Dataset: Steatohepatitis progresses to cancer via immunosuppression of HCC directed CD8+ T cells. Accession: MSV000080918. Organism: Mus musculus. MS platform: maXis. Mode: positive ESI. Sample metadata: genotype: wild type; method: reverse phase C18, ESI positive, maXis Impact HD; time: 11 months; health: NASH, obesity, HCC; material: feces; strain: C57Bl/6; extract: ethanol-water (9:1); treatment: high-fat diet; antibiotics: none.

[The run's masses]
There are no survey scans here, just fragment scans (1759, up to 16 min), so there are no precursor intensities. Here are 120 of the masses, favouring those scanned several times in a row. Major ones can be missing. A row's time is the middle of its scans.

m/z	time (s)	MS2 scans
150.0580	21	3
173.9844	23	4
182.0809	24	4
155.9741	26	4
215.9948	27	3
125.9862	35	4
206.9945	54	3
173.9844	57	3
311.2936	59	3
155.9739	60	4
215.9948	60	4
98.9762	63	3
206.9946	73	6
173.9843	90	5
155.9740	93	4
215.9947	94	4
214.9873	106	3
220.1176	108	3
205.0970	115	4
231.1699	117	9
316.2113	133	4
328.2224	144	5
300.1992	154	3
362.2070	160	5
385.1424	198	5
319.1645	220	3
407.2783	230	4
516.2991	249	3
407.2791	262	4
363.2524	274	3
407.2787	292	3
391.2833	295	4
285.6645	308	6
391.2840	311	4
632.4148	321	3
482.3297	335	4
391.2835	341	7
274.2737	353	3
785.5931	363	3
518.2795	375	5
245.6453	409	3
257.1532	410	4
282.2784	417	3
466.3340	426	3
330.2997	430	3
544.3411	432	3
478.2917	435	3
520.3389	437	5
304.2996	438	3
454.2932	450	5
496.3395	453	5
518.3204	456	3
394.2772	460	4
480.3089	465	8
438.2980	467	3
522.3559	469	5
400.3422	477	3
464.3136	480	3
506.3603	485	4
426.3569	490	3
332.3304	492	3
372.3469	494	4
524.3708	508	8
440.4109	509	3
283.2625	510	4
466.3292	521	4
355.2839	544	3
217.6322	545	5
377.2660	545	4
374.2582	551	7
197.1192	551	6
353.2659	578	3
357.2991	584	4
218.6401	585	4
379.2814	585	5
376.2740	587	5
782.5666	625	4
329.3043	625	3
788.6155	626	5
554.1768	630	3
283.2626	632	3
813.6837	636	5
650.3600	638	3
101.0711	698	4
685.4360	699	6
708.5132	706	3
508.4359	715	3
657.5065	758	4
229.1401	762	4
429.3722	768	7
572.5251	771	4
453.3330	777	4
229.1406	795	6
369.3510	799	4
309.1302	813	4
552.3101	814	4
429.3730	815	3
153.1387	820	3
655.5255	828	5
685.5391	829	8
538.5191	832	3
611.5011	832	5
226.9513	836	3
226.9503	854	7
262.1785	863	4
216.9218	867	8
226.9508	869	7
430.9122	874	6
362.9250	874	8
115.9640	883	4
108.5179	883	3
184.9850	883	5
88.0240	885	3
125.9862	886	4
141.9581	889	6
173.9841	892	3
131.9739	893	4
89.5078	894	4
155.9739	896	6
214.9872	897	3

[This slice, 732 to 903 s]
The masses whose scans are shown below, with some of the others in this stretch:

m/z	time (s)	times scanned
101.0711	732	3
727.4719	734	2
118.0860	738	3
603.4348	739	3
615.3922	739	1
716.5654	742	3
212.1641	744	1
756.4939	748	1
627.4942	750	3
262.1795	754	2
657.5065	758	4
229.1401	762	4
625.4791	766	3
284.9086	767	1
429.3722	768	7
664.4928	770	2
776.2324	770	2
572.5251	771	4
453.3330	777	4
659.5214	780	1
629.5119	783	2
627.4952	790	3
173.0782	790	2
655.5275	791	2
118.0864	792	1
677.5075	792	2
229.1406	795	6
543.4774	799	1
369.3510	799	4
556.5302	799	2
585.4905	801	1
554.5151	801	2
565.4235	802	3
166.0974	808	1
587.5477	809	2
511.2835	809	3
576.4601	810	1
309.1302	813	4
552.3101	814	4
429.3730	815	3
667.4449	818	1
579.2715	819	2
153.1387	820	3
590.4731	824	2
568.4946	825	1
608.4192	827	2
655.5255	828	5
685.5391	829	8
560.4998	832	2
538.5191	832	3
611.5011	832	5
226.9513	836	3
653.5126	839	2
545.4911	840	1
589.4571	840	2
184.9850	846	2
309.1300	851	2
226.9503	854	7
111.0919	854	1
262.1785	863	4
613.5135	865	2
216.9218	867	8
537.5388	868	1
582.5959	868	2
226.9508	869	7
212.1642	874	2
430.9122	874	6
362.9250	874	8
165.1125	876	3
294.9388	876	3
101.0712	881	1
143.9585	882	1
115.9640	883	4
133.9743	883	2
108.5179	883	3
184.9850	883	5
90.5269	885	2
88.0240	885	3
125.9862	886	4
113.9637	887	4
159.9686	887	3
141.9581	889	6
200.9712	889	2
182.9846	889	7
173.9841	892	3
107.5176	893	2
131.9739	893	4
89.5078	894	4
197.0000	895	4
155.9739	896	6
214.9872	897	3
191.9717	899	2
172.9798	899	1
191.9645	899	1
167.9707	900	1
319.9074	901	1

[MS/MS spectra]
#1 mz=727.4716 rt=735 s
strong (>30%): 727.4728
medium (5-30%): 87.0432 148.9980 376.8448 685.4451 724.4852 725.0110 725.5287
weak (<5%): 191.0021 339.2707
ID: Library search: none. Formula: undetermined. By mass alone: 87.0432 C4H7O2+.

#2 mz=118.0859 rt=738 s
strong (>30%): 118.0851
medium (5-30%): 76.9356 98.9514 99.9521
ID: Composition C5H12NO2+; not identified further.

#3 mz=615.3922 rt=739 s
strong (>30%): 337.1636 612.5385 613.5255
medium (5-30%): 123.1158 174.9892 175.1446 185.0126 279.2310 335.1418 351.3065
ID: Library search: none. Formula: undetermined.

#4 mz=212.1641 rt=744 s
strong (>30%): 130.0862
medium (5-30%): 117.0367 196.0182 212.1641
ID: C12H22NO2+; most likely C12H21NO2 as [M+H]+. No structure assigned.
Peak formulas, by exact mass: 212.1641: precursor | 130.0862: C6H12NO2+ loss of C6H10

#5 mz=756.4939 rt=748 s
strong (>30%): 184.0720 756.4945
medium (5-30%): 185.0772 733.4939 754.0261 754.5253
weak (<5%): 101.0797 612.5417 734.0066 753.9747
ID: Best ion formula, uncertain: C44H71NO7P+.
Peak formulas, by exact mass: 756.4945: precursor

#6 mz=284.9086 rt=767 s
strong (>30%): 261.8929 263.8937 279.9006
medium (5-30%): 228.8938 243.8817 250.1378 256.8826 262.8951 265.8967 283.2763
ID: Likely inorganic or metal-containing ion.

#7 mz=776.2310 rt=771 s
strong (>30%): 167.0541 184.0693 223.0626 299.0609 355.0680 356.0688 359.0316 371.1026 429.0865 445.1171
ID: Likely siloxane background ion. This scan alone may not settle the call.

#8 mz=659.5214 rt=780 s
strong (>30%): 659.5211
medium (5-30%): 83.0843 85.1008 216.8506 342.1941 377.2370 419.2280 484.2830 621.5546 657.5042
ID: Best ion formula, uncertain: C39H72NaO6+. This ion alone may not settle the call.

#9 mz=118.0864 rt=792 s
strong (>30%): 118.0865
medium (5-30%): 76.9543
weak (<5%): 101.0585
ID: Composition C5H12NO2+; not identified further. This scan alone may not settle the call.

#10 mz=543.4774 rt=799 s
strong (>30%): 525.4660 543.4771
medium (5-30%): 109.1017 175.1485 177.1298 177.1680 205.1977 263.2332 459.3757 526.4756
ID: Best ion formula, uncertain: C36H63O3+.

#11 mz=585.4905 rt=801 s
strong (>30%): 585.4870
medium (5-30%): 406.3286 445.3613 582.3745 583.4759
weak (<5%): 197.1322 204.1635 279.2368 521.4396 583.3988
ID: Best ion formula, uncertain: C38H65O4+. This scan alone may not settle the call.

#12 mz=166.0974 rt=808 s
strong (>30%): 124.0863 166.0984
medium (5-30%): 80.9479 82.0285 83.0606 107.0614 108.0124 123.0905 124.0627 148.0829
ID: C8H12N3O+; most likely C8H11N3O as [M+H]+. No structure assigned.
Peak formulas, by exact mass: 166.0984: precursor | 124.0863: C6H10N3+ loss of C2H2O | 124.0627: C6H8N2O+• | 83.0606: C4H7N2+ loss of C4H5NO | 82.0285: C4H4NO+ loss of C4H8N2
Ranked candidates for C8H11N3O [M+H]+: CC(=O)Nc1cc(C)cc(N)n1 (in silico) (7%) | CC(=O)Nc1ccc(C)c(N)n1 (in silico) (3%) | CC(=O)Nc1nc(N)ccc1C (in silico) (3%) | other (87%)

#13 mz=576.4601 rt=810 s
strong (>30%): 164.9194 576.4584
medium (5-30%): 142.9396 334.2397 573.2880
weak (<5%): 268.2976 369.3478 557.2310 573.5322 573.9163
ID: Composition C33H63NNaO5+; not identified further. This ion alone may not settle the call.

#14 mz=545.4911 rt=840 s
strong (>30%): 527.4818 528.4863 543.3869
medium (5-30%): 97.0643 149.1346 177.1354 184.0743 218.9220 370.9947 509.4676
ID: Best ion formula, uncertain: C36H65O3+.

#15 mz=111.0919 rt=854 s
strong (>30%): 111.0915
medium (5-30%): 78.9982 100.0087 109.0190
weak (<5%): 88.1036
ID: Best ion formula, uncertain: C6H11N2+.

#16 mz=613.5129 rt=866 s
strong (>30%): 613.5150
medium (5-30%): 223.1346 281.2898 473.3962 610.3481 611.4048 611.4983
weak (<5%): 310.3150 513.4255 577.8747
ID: Best ion formula, uncertain: C38H70NaO4+. This scan alone may not settle the call.

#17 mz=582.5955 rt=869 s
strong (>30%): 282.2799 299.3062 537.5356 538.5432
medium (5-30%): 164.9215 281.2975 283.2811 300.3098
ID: Likely N-[2-(hexadecanoylamino)ethyl]octadecanamide, CCCCCCCCCCCCCCCCCC(=O)NCCNC(=O)CCCCCCCCCCCCCCC or a close isomer (C36H72N2O2, [M+NH4]+).
Peak formulas, by exact mass: 537.5356: C34H69N2O2+ loss of C2H7N | 299.3062: C18H39N2O+ | 282.2799: C18H36NO+

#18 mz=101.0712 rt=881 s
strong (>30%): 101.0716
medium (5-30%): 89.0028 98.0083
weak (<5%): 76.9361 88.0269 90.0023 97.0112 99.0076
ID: Composition C4H9N2O+; not identified further. This scan alone may not settle the call.

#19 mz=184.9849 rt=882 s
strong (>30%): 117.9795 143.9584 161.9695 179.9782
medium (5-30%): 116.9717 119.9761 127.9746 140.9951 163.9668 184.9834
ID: Likely inorganic or metal-containing ion.

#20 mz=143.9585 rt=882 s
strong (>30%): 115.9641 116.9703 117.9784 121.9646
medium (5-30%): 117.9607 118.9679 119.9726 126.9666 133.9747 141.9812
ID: Likely inorganic or metal-containing ion.

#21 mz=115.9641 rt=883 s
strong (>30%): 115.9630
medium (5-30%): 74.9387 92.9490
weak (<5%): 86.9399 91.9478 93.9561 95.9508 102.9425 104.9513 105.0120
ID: Likely inorganic or metal-containing ion.

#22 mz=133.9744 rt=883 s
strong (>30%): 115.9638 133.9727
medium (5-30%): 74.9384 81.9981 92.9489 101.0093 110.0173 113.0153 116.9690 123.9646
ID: Likely inorganic or metal-containing ion.

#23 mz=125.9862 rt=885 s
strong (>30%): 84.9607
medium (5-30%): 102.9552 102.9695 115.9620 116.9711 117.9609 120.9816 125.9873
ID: Likely inorganic or metal-containing ion.

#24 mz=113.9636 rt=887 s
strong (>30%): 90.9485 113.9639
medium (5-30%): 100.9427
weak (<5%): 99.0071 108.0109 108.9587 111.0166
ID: Likely inorganic or metal-containing ion.

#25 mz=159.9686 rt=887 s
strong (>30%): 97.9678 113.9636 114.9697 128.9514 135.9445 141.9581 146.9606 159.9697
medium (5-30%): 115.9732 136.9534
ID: Likely inorganic or metal-containing ion.

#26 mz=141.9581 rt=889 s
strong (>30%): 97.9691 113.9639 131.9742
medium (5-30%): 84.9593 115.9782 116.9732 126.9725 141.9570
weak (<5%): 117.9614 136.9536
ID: Likely inorganic or metal-containing ion.

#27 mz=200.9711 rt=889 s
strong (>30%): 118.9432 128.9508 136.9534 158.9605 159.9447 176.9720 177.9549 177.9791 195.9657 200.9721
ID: Likely inorganic or metal-containing ion.

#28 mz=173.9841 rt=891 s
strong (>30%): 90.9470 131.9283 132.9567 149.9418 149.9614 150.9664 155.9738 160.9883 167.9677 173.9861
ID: Likely inorganic or metal-containing ion.

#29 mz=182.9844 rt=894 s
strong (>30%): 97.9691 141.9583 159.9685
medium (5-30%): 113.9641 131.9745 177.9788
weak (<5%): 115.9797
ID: Likely inorganic or metal-containing ion.

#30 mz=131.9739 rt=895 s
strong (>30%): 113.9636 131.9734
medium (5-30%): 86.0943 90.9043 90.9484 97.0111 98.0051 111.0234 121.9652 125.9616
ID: Likely inorganic or metal-containing ion.

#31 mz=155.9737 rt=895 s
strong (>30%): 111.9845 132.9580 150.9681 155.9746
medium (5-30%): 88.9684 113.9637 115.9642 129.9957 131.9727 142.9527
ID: Likely inorganic or metal-containing ion.

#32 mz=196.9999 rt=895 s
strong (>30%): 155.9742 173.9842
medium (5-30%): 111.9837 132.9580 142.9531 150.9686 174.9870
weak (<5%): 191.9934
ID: Likely inorganic or metal-containing ion.

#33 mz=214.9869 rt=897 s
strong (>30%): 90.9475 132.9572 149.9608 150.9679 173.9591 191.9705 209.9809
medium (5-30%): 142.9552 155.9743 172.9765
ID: Likely inorganic or metal-containing ion.

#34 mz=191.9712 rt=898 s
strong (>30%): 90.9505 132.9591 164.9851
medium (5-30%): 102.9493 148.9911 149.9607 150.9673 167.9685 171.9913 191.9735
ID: Likely inorganic or metal-containing ion.

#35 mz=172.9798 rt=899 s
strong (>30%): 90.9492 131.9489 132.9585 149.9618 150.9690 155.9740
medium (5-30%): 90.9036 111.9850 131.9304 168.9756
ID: Likely inorganic or metal-containing ion.

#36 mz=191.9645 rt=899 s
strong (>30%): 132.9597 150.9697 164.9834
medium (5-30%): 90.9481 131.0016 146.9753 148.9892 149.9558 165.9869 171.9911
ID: Likely inorganic or metal-containing ion.

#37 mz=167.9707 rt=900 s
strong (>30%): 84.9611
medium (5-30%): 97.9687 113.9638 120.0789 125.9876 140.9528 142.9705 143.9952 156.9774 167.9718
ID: Likely inorganic or metal-containing ion.

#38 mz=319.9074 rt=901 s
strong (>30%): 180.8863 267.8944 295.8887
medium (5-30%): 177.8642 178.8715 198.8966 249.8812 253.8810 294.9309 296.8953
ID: Likely inorganic or metal-containing ion.

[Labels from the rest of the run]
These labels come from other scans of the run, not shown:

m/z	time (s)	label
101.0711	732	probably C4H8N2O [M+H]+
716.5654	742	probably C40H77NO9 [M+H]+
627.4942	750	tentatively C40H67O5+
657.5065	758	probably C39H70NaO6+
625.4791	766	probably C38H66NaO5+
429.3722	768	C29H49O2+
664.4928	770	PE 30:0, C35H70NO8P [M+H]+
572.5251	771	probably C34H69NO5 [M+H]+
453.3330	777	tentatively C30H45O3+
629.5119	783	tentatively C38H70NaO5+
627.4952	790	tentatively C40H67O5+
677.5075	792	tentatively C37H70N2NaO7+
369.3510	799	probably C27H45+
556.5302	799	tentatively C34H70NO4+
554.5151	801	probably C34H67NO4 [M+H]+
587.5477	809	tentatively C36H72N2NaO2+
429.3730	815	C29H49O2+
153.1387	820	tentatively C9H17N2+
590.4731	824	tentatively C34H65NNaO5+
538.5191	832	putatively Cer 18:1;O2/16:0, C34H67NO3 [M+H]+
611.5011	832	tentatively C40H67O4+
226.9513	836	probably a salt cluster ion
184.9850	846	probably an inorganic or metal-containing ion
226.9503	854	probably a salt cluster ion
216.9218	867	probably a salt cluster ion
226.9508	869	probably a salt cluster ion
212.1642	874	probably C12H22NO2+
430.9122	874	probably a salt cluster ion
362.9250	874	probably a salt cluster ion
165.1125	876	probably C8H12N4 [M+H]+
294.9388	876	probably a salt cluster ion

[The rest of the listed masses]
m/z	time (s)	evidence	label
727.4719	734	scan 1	unknown
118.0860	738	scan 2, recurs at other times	probably C5H12NO2+ (perhaps background, or a peak's tail)
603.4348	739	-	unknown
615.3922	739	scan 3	unknown
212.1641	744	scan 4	probably C12H21NO2 [M+H]+
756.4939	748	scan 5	tentatively C44H71NO7P+
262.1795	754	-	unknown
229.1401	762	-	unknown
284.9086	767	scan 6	probably an inorganic or metal-containing ion
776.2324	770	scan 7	probably a siloxane background ion
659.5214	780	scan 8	tentatively C39H72NaO6+
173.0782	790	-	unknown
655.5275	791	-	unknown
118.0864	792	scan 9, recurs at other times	probably C5H12NO2+ (perhaps background, or a peak's tail)
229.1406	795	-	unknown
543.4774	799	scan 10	tentatively C36H63O3+
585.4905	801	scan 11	tentatively C38H65O4+
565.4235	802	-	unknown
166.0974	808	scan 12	probably C8H11N3O [M+H]+
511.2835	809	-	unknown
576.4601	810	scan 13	probably C33H63NNaO5+
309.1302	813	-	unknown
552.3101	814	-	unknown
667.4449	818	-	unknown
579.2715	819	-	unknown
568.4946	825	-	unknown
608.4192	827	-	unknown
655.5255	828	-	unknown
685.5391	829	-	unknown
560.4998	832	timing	probably [M+Na]+ of the molecule that gives 538.5191 (putatively Cer 18:1;O2/16:0)
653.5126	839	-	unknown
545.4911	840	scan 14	tentatively C36H65O3+
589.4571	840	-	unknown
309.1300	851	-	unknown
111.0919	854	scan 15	tentatively C6H11N2+
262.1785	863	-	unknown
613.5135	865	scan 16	tentatively C38H70NaO4+
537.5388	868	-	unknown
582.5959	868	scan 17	likely N-[2-(hexadecanoylamino)ethyl]octadecanamide or an isomer, C36H72N2O2 [M+NH4]+, usually a lab contaminant
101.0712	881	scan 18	probably C4H9N2O+
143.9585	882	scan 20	probably an inorganic or metal-containing ion
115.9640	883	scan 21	probably an inorganic or metal-containing ion
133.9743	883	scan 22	probably an inorganic or metal-containing ion
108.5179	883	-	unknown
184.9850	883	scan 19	probably an inorganic or metal-containing ion
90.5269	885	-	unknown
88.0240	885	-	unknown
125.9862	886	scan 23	probably an inorganic or metal-containing ion
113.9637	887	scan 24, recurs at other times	probably an inorganic or metal-containing ion (perhaps background, or a peak's tail)
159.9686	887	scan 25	probably an inorganic or metal-containing ion
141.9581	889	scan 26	probably an inorganic or metal-containing ion
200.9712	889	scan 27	probably an inorganic or metal-containing ion
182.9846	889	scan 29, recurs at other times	probably an inorganic or metal-containing ion (perhaps background, or a peak's tail)
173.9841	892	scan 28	probably an inorganic or metal-containing ion
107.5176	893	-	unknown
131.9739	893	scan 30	probably an inorganic or metal-containing ion
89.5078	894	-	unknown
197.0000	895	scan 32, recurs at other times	probably an inorganic or metal-containing ion (perhaps background, or a peak's tail)
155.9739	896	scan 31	probably an inorganic or metal-containing ion
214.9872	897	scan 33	probably an inorganic or metal-containing ion
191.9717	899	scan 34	probably an inorganic or metal-containing ion
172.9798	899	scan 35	probably an inorganic or metal-containing ion
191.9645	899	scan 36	probably an inorganic or metal-containing ion
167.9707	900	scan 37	probably an inorganic or metal-containing ion
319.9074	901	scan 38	probably an inorganic or metal-containing ion

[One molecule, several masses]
- At 832 s, 2 masses probably come from one molecule, putatively Cer 18:1;O2/16:0 (C34H67NO3): 538.5191 [M+H]+ and 560.4998 [M+Na]+.